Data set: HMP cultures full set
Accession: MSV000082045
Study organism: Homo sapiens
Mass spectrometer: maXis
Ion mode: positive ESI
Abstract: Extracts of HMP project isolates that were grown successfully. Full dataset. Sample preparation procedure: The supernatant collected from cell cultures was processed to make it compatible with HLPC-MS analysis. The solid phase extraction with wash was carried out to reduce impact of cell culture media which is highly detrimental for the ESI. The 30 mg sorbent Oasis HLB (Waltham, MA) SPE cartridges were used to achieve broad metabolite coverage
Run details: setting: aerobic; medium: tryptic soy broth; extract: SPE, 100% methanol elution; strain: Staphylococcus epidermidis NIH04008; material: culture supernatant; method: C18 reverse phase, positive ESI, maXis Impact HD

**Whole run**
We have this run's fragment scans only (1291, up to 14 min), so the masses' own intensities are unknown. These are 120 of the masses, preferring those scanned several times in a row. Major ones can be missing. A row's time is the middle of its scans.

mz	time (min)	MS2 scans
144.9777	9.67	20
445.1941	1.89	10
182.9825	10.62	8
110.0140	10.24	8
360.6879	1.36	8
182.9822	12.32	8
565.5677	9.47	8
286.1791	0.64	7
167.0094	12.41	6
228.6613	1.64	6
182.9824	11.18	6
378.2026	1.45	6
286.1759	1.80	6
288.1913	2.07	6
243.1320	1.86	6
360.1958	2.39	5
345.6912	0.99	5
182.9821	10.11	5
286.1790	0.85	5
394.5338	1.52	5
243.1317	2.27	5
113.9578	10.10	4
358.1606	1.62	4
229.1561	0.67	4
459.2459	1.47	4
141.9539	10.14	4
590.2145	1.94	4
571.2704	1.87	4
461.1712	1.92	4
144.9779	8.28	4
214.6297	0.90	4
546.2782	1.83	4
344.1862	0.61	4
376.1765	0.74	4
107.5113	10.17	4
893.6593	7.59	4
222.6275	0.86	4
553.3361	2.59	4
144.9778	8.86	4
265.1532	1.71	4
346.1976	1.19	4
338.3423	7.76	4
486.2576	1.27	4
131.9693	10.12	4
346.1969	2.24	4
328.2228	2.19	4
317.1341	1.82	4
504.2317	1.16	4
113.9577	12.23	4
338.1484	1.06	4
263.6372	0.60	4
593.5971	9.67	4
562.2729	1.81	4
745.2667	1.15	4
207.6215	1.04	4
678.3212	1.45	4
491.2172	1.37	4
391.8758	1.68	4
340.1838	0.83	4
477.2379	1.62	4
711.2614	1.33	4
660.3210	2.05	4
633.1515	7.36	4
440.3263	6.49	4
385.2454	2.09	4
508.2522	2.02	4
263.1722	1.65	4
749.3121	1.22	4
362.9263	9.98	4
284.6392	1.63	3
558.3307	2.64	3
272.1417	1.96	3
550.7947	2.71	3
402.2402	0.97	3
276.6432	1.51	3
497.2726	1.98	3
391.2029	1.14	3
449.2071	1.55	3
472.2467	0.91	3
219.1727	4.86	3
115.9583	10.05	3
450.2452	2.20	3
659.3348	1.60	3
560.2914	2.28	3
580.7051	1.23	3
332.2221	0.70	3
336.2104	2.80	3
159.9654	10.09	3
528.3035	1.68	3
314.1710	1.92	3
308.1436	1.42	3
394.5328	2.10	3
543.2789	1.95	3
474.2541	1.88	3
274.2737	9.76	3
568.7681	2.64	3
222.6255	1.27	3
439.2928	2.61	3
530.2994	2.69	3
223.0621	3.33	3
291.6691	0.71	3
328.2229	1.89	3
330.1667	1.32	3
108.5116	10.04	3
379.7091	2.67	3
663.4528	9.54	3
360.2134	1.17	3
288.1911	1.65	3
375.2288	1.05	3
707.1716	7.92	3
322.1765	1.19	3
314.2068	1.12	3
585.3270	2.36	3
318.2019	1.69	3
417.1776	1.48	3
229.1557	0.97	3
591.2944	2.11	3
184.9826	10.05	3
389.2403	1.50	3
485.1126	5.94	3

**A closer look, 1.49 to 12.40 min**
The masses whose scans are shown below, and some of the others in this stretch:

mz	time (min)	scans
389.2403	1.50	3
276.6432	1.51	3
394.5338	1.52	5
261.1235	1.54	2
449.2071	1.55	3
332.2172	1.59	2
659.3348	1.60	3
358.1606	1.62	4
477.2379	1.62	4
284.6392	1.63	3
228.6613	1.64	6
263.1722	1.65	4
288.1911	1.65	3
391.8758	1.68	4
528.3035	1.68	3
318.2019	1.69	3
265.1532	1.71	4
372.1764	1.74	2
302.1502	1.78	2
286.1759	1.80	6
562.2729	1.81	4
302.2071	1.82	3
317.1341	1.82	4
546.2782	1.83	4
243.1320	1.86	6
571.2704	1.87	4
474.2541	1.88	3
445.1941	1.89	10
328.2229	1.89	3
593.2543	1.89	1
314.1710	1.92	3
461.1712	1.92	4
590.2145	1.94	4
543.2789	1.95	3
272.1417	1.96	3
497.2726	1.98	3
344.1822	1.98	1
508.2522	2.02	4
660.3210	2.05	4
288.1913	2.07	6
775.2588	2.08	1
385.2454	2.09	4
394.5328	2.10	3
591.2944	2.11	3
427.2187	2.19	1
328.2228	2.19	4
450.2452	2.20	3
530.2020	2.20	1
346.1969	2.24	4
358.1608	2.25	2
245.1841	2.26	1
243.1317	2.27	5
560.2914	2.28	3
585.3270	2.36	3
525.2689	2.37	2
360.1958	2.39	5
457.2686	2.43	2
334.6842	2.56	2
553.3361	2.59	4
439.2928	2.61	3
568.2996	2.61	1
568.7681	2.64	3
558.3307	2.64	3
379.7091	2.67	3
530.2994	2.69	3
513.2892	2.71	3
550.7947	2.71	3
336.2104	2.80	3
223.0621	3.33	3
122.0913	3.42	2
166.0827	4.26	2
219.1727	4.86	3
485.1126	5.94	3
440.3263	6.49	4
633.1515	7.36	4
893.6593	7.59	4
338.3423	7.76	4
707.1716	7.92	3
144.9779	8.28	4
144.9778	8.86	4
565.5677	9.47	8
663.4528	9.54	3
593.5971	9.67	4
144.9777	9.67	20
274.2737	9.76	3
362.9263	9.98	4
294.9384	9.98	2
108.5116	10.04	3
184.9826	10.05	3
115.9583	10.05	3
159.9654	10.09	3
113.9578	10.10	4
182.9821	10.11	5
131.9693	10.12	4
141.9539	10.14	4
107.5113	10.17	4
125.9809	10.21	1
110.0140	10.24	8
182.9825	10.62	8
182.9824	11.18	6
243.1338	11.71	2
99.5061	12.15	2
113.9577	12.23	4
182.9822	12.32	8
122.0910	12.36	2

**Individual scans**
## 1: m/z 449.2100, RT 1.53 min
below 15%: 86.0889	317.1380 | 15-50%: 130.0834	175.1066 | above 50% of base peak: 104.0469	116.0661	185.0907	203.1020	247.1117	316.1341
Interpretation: Tentatively CSCCC(NC(=O)C(NC(=O)C(N)C(C)O)C(C)O)C(=O)N1CCCC1C(=O)O or a related isomer (C18H32N4O7S, [M+H]+). Estimated probability 0.56. Likely class: Carboxylic acids and derivatives.
Fragment ions: m/z 175.1066 C7H15N2O3+; m/z 185.0907 C8H13N2O3+; m/z 203.1020 C8H15N2O4+; m/z 247.1117 C10H19N2O3S+

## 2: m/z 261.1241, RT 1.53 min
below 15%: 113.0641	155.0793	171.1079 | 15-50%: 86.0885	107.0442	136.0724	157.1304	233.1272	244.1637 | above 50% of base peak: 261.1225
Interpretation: Ion formula probably C14H17N2O3+. Much of the strong signal is not assigned to this ion.

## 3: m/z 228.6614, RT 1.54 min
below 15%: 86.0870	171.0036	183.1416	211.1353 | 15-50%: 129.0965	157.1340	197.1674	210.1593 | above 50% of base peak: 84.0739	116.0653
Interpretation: Unknown.

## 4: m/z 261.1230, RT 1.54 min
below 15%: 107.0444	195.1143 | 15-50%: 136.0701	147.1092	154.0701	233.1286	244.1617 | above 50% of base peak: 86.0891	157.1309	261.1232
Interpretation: Ion C14H17N2O3+, likely [M+H]+ of C14H16N2O3; structure open. Much of the strong signal is not assigned to this ion.

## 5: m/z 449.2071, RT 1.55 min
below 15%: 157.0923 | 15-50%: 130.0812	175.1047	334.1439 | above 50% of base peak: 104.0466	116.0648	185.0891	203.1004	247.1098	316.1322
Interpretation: Tentatively CSCCC(NC(=O)C(NC(=O)C(N)C(C)O)C(C)O)C(=O)N1CCCC1C(=O)O or a related isomer (C18H32N4O7S, [M+H]+). Estimated probability 0.58.
Fragment ions: m/z 247.1098 C10H19N2O3S+; m/z 316.1322 C13H22N3O4S+

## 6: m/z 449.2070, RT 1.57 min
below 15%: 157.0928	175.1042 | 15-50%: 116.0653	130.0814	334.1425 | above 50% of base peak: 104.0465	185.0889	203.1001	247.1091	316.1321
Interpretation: Tentatively CSCCC(NC(=O)C(NC(=O)C(N)C(C)O)C(C)O)C(=O)N1CCCC1C(=O)O or a related isomer (C18H32N4O7S, [M+H]+). Estimated probability 0.58.
Fragment ions: m/z 247.1091 C10H19N2O3S+; m/z 316.1321 C13H22N3O4S+; m/z 334.1425 C13H24N3O5S+

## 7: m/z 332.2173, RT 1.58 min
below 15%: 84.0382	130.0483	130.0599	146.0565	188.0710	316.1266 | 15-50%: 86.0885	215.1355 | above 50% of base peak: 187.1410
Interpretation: Ion C15H30N3O5+, likely [M+H]+ of C15H29N3O5; structure open.

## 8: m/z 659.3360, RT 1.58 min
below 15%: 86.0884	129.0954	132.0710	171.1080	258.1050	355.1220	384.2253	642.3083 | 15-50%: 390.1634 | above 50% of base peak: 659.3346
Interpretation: Ion C27H47N8O11+, likely [M+H]+ of C27H46N8O11; structure open. Estimated probability 0.89.
Fragment ions: m/z 642.3083 C27H44N7O11+; m/z 659.3346 C27H47N8O11+ precursor

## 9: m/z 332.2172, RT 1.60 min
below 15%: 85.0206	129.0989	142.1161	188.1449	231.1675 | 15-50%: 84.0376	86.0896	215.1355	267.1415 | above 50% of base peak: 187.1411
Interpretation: Ion formula probably C15H30N3O5+. A better scan would help confirm this. Much of the strong signal is not assigned to this ion.

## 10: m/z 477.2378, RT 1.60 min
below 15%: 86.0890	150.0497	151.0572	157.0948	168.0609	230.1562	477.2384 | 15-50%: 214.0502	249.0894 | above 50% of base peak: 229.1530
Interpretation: Ion C20H37N4O7S+, likely [M+H]+ of C20H36N4O7S; structure open. Estimated probability 0.89.
Fragment ions: m/z 150.0497 C3H8N3O4+; m/z 151.0572 C9H11S+; m/z 168.0609 C3H10N3O5+; m/z 229.1530 C11H21N2O3+; m/z 477.2384 C20H37N4O7S+ precursor
Chance of each structure for C20H36N4O7S [M+H]+: 0.08 CCC(C)C(NC(=O)C1CCCN1C(=O)C(CCS(C)=O)NC(=O)C(N)C(C)O)C(=O)O (in silico); 0.03 CC(C)CC(NC(=O)C1CCCN1C(=O)C(CCS(C)=O)NC(=O)C(N)C(C)O)C(=O)O (in silico); 0.89 something else

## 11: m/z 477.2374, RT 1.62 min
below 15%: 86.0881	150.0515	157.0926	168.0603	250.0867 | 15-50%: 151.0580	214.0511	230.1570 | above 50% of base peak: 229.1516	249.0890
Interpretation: Ion C20H37N4O7S+, likely [M+H]+ of C20H36N4O7S; structure open. Estimated probability 0.90. Likely class: Polypeptides.
Fragment ions: m/z 150.0515 C3H8N3O4+; m/z 151.0580 C9H11S+; m/z 168.0603 C3H10N3O5+
Chance of each structure for C20H36N4O7S [M+H]+: 0.08 CCC(C)C(NC(=O)C1CCCN1C(=O)C(CCS(C)=O)NC(=O)C(N)C(C)O)C(=O)O (in silico); 0.03 CC(C)CC(NC(=O)C1CCCN1C(=O)C(CCS(C)=O)NC(=O)C(N)C(C)O)C(=O)O (in silico); 0.89 something else

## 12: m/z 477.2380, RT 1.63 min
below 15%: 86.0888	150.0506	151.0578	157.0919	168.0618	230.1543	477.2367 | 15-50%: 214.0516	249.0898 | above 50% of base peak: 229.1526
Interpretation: Ion C20H37N4O7S+, likely [M+H]+ of C20H36N4O7S; structure open. Estimated probability 0.89. Likely class: Polypeptides.
Fragment ions: m/z 150.0506 C3H8N3O4+; m/z 151.0578 C9H11S+; m/z 168.0618 C3H10N3O5+; m/z 214.0516 C9H12NO3S+; m/z 229.1526 C11H21N2O3+
Chance of each structure for C20H36N4O7S [M+H]+: 0.08 CCC(C)C(NC(=O)C1CCCN1C(=O)C(CCS(C)=O)NC(=O)C(N)C(C)O)C(=O)O (in silico); 0.03 CC(C)CC(NC(=O)C1CCCN1C(=O)C(CCS(C)=O)NC(=O)C(N)C(C)O)C(=O)O (in silico); 0.89 something else

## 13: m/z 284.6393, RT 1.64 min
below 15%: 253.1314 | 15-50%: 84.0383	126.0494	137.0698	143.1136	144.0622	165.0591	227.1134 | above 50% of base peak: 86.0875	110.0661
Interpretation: No confident match or formula.

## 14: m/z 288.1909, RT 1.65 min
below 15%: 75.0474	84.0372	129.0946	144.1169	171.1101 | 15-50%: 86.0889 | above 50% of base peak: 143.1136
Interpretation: Ion C13H26N3O4+, likely [M+H]+ of C13H25N3O4; structure open. Much of the strong signal is not assigned to this ion.

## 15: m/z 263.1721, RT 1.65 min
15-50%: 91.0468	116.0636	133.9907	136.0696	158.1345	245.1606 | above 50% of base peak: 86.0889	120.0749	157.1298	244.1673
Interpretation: Mass differences fit H2O to 245.1606.

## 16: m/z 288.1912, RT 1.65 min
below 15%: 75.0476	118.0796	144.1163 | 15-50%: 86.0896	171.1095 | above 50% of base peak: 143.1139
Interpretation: Ion C13H26N3O4+, likely [M+H]+ of C13H25N3O4; structure open. Much of the strong signal is not assigned to this ion.

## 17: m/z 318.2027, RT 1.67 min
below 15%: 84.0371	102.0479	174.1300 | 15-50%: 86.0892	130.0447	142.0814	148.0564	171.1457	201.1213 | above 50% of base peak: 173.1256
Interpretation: Ion formula probably C14H28N3O5+. Much of the strong signal is not assigned to this ion.

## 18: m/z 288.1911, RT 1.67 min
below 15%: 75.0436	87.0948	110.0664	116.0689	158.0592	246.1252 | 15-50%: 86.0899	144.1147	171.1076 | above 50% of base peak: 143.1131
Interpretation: Ion C13H26N3O4+, likely [M+H]+ of C13H25N3O4; structure open. Much of the strong signal is not assigned to this ion.

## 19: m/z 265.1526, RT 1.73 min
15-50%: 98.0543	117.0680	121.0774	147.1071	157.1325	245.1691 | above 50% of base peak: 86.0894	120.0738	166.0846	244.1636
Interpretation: Ion formula probably C14H21N2O3+. A better scan would help confirm this. Much of the strong signal is not assigned to this ion.

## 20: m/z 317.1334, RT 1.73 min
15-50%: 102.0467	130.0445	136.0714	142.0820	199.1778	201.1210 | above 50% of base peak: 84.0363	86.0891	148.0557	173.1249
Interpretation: Unassigned.

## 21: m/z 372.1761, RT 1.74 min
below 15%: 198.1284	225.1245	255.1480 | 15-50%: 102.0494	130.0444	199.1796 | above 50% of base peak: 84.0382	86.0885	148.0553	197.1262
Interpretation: Ion formula probably C16H26N3O7+. Much of the strong signal is not assigned to this ion.

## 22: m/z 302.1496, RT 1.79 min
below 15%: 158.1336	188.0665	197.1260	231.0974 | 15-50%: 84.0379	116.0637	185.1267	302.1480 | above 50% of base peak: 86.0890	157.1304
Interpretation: Ion formula probably C16H20N3O3+. A better scan would help confirm this. Much of the strong signal is not assigned to this ion.

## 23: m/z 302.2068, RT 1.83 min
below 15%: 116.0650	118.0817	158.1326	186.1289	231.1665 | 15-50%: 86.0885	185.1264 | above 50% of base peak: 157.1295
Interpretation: Ion C14H28N3O4+, likely [M+H]+ of C14H27N3O4; structure open. Much of the strong signal is not assigned to this ion.

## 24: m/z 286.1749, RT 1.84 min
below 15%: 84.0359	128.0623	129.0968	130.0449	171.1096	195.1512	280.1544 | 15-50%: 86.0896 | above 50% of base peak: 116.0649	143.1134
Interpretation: Ion formula probably C13H24N3O4+. Much of the strong signal is not assigned to this ion.

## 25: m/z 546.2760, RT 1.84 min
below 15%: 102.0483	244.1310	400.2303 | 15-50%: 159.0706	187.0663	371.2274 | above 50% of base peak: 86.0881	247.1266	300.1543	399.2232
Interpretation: Ion C23H40N5O10+, likely [M+H]+ of C23H39N5O10; structure open. A better scan would help confirm this. Estimated probability 0.86.
Fragment ions: m/z 300.1543 C13H22N3O5+

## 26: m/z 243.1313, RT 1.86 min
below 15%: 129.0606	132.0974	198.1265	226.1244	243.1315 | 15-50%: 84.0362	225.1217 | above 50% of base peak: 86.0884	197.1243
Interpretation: The ion is C6H19N4O6+. Possibly formed in the source.

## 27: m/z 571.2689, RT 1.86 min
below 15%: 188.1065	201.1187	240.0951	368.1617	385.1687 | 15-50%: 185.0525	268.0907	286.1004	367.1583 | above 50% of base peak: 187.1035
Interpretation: Ion C24H39N6O10+, likely [M+H]+ of C24H38N6O10; structure open.

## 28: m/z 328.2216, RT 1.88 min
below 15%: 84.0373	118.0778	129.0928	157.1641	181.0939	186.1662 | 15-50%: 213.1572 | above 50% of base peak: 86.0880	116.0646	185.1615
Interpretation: The ion is C16H30N3O4+. A better scan would help confirm this. Much of the strong signal is not assigned to this ion.

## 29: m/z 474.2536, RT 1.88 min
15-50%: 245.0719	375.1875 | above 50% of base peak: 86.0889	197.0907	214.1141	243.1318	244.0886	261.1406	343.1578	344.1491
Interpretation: Ion C20H36N5O8+, likely [M+H]+ of C20H35N5O8; structure open. A better scan would help confirm this. Estimated probability 0.91.
Fragment ions: m/z 197.0907 C9H13N2O3+; m/z 343.1578 C14H23N4O6+; m/z 375.1875 C15H27N4O7+

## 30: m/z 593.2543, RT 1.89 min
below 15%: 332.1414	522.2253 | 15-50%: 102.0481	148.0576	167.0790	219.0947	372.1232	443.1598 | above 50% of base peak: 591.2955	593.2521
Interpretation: Appears at about the same time as scan 27, and the two masses fit one molecule, C24H38N6O10, as [M+H]+ there and [M+Na]+ here. The ion is then C24H38N6NaO10+.
Fragment ions: m/z 167.0790 C6H12N2NaO2+; m/z 372.1232 C14H23NNaO9+; m/z 443.1598 C17H28N2NaO10+; m/z 522.2253 C22H35N4NaO9+•; m/z 593.2521 C24H38N6NaO10+ precursor

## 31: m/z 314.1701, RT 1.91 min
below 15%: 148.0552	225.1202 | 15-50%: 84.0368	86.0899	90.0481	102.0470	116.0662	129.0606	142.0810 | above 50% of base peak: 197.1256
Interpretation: Ion C14H24N3O5+, likely [M+H]+ of C14H23N3O5; structure open.

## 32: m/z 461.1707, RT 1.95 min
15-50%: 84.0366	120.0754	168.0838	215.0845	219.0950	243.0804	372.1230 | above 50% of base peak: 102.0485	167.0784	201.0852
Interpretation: Ion C18H29N4O8S+, likely [M+H]+ of C18H28N4O8S; structure open. Estimated probability 0.82.
Fragment ions: m/z 120.0754 C3H10N3O2+; m/z 201.0852 C8H13N2O4+; m/z 219.0950 C12H15N2S+; m/z 372.1230 C15H22N3O6S+
Chance of each structure for C18H28N4O8S [M+H]+: 0.21 CSCCC(NC(=O)C1CCC(=O)N1)C(=O)NC(CCC(=O)O)C(=O)NC(C)C(=O)O (in silico); 0.79 something else

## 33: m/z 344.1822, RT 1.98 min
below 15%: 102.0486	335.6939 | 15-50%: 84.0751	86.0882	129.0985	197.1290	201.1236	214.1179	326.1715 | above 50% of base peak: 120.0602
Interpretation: Ion formula probably C15H26N3O6+. A better scan would help confirm this. Much of the strong signal is not assigned to this ion.

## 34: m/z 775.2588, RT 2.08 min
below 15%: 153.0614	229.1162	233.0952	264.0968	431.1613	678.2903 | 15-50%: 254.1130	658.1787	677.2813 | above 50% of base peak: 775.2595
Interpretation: Mass differences fit H3PO4 to 677.2813.

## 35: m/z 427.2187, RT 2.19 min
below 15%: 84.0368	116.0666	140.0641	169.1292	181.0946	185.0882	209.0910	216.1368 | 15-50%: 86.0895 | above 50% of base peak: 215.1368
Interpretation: Ion C19H31N4O7+, likely [M+H]+ of C19H30N4O7; structure open. Estimated probability 0.71.
Fragment ions: m/z 209.0910 C10H13N2O3+; m/z 215.1368 C10H19N2O3+; m/z 216.1368 C14H18NO+

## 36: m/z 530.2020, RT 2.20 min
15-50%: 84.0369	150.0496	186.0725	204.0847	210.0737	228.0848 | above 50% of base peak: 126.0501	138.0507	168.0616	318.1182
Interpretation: The ion is C27H32NO10+. Estimated probability 0.92.
Fragment ions: m/z 204.0847 C8H14NO5+; m/z 228.0848 C10H14NO5+; m/z 318.1182 C13H20NO8+

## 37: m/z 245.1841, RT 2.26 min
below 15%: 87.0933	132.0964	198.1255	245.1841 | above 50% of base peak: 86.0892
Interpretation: Ion formula probably C12H25N2O3+. A better scan would help confirm this. Much of the strong signal is not assigned to this ion.

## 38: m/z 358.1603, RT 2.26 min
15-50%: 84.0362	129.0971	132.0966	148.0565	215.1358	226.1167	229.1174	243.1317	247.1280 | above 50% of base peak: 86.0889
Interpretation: Mass differences fit C5H7NO3 to 229.1174, C5H8O4 to 226.1167.

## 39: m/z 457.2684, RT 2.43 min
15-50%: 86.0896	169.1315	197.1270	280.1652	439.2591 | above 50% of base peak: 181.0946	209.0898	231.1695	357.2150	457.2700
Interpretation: Mass differences fit H2O to 439.2591.

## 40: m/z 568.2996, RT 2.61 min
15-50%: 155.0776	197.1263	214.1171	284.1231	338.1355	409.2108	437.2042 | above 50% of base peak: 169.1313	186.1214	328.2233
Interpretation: Ion formula probably C26H42N5O9+. Estimated probability 0.58.
Fragment ions: m/z 197.1263 C8H15N5O+•; m/z 214.1171 C9H16N3O3+; m/z 284.1231 C12H18N3O5+; m/z 328.2233 C16H30N3O4+; m/z 409.2108 C24H29N2O4+

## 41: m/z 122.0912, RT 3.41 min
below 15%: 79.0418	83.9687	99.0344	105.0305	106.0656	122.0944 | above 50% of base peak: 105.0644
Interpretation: Mass differences fit NH3 to 105.0644. Small ions: 105.0644 C3H9N2O2+.

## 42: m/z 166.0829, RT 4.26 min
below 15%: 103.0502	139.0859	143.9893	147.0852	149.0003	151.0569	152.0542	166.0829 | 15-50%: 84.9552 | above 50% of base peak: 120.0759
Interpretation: Formula candidates: C4H12N3O4+ 0.44.

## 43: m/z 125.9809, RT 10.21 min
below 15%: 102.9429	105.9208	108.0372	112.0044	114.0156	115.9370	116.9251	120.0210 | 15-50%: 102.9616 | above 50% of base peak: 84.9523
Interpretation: Reads as inorganic or metal-containing ion. Estimated probability 0.80.

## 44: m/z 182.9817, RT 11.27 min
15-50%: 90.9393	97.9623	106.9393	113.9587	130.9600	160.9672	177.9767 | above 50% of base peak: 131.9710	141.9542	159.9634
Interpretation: Reads as inorganic or metal-containing ion. A better scan would help confirm this. Estimated probability 0.76.

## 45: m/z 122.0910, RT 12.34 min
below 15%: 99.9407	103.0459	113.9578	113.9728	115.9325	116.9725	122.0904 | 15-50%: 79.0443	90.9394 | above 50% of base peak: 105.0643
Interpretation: Mass differences fit NH3 to 105.0643. Small ions: 105.0643 C3H9N2O2+.

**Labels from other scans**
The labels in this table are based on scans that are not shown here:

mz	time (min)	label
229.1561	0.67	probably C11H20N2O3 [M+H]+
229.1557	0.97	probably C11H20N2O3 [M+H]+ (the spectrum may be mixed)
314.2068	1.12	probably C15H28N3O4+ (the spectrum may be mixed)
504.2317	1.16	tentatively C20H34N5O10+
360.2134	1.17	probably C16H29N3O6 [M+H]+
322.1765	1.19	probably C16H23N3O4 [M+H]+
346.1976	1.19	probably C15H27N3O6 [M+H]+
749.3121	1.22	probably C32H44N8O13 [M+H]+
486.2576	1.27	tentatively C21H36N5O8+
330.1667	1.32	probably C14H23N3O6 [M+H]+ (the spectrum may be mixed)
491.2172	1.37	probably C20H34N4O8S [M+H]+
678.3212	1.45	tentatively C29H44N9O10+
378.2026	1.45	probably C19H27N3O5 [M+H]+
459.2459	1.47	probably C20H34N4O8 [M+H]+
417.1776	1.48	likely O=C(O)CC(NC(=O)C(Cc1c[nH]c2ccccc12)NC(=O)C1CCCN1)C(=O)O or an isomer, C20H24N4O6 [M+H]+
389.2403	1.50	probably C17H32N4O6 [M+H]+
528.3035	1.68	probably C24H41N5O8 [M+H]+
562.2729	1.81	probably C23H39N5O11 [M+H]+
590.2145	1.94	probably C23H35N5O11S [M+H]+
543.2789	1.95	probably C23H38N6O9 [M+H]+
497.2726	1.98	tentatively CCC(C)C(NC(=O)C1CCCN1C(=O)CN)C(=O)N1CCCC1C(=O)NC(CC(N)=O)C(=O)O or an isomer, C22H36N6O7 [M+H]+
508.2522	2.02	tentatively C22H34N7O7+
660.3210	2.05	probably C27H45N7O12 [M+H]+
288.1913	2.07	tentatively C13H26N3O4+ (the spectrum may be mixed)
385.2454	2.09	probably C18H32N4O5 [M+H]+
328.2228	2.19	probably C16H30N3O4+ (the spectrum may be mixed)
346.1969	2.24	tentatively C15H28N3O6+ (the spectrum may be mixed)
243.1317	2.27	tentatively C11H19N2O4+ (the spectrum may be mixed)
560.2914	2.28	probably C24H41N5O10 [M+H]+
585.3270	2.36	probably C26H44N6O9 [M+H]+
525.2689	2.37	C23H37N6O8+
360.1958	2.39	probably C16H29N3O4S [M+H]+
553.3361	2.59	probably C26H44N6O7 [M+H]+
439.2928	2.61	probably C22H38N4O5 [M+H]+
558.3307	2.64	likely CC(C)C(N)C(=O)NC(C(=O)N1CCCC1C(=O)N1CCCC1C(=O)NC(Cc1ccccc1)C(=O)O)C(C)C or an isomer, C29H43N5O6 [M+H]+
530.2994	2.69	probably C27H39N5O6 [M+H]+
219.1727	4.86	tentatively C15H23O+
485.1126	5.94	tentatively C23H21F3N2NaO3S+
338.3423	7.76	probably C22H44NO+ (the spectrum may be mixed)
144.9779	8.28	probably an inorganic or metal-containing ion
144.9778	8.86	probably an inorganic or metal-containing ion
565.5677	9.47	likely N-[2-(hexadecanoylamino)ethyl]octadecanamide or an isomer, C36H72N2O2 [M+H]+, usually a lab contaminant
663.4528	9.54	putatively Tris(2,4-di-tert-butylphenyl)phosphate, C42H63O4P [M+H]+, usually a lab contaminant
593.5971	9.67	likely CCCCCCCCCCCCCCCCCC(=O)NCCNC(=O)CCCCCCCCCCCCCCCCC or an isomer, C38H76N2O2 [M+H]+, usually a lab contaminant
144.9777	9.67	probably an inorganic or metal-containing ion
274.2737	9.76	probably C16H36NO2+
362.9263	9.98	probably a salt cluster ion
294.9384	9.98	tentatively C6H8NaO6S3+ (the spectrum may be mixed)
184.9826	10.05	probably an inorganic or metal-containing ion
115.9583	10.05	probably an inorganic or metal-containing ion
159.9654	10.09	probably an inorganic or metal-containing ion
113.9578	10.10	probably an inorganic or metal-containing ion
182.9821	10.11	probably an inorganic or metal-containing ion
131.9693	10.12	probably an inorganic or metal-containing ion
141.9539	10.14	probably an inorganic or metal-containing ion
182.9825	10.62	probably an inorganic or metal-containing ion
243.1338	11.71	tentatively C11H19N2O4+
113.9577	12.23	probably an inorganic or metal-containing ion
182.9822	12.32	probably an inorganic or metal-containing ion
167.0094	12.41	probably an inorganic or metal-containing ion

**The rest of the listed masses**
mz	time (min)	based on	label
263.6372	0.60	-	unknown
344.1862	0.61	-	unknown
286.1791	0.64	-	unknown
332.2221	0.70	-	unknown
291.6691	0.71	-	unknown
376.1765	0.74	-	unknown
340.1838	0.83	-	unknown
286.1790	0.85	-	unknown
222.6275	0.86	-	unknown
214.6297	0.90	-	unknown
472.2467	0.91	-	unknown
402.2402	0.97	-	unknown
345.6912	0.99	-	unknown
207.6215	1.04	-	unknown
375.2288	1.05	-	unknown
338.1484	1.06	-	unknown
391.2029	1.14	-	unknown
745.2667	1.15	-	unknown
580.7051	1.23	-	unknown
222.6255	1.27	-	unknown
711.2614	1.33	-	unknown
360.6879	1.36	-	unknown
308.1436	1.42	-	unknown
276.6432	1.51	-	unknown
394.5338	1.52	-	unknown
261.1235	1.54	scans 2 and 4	probably C14H16N2O3 [M+H]+ (the spectrum may be mixed)
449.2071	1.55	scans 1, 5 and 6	tentatively CSCCC(NC(=O)C(NC(=O)C(N)C(C)O)C(C)O)C(=O)N1CCCC1C(=O)O or an isomer, C18H32N4O7S [M+H]+
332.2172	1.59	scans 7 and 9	probably C15H29N3O5 [M+H]+
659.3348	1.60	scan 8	probably C27H46N8O11 [M+H]+
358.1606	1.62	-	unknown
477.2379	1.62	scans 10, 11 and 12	probably C20H36N4O7S [M+H]+
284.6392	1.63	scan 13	unknown
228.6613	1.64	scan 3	unknown
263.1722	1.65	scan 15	unknown
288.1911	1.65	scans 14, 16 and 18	probably C13H25N3O4 [M+H]+ (the spectrum may be mixed)
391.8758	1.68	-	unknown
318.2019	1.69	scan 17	tentatively C14H28N3O5+ (the spectrum may be mixed)
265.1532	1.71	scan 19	tentatively C14H21N2O3+ (the spectrum may be mixed)
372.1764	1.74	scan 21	tentatively C16H26N3O7+ (the spectrum may be mixed)
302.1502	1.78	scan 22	tentatively C16H20N3O3+ (the spectrum may be mixed)
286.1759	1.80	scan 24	tentatively C13H24N3O4+ (the spectrum may be mixed)
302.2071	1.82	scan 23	probably C14H27N3O4 [M+H]+ (the spectrum may be mixed)
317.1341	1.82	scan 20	unknown
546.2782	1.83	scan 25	probably C23H39N5O10 [M+H]+
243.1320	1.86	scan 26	probably C6H19N4O6+
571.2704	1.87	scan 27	probably C24H38N6O10 [M+H]+
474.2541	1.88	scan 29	probably C20H35N5O8 [M+H]+
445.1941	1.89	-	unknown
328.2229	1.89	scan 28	probably C16H30N3O4+ (the spectrum may be mixed)
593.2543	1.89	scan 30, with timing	probably [M+Na]+ of the molecule that gives 571.2704 (C24H38N6O10)
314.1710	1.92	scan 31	probably C14H23N3O5 [M+H]+
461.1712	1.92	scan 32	probably C18H28N4O8S [M+H]+
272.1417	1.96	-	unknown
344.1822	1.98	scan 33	tentatively C15H26N3O6+ (the spectrum may be mixed)
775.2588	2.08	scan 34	unknown
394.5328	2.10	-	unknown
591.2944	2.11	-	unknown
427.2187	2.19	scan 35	probably C19H30N4O7 [M+H]+
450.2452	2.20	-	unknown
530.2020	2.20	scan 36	C27H32NO10+
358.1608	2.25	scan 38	unknown
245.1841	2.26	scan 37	tentatively C12H25N2O3+ (the spectrum may be mixed)
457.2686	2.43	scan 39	unknown
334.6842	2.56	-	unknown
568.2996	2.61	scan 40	tentatively C26H42N5O9+
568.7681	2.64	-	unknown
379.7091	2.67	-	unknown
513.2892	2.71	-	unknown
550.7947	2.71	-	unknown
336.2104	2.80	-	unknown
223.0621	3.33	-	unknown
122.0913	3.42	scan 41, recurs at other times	unknown (perhaps background, or a peak's tail)
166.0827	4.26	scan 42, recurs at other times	unknown (perhaps background, or a peak's tail)
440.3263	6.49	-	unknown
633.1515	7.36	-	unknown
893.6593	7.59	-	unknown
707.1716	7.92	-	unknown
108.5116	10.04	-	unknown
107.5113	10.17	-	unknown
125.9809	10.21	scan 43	probably an inorganic or metal-containing ion
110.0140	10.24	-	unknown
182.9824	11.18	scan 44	probably an inorganic or metal-containing ion
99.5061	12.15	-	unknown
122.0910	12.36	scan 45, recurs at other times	unknown (perhaps background, or a peak's tail)

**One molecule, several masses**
- At 1.87 min, 2 masses probably come from one molecule, C24H38N6O10: 571.2704 [M+H]+ and 593.2543 [M+Na]+.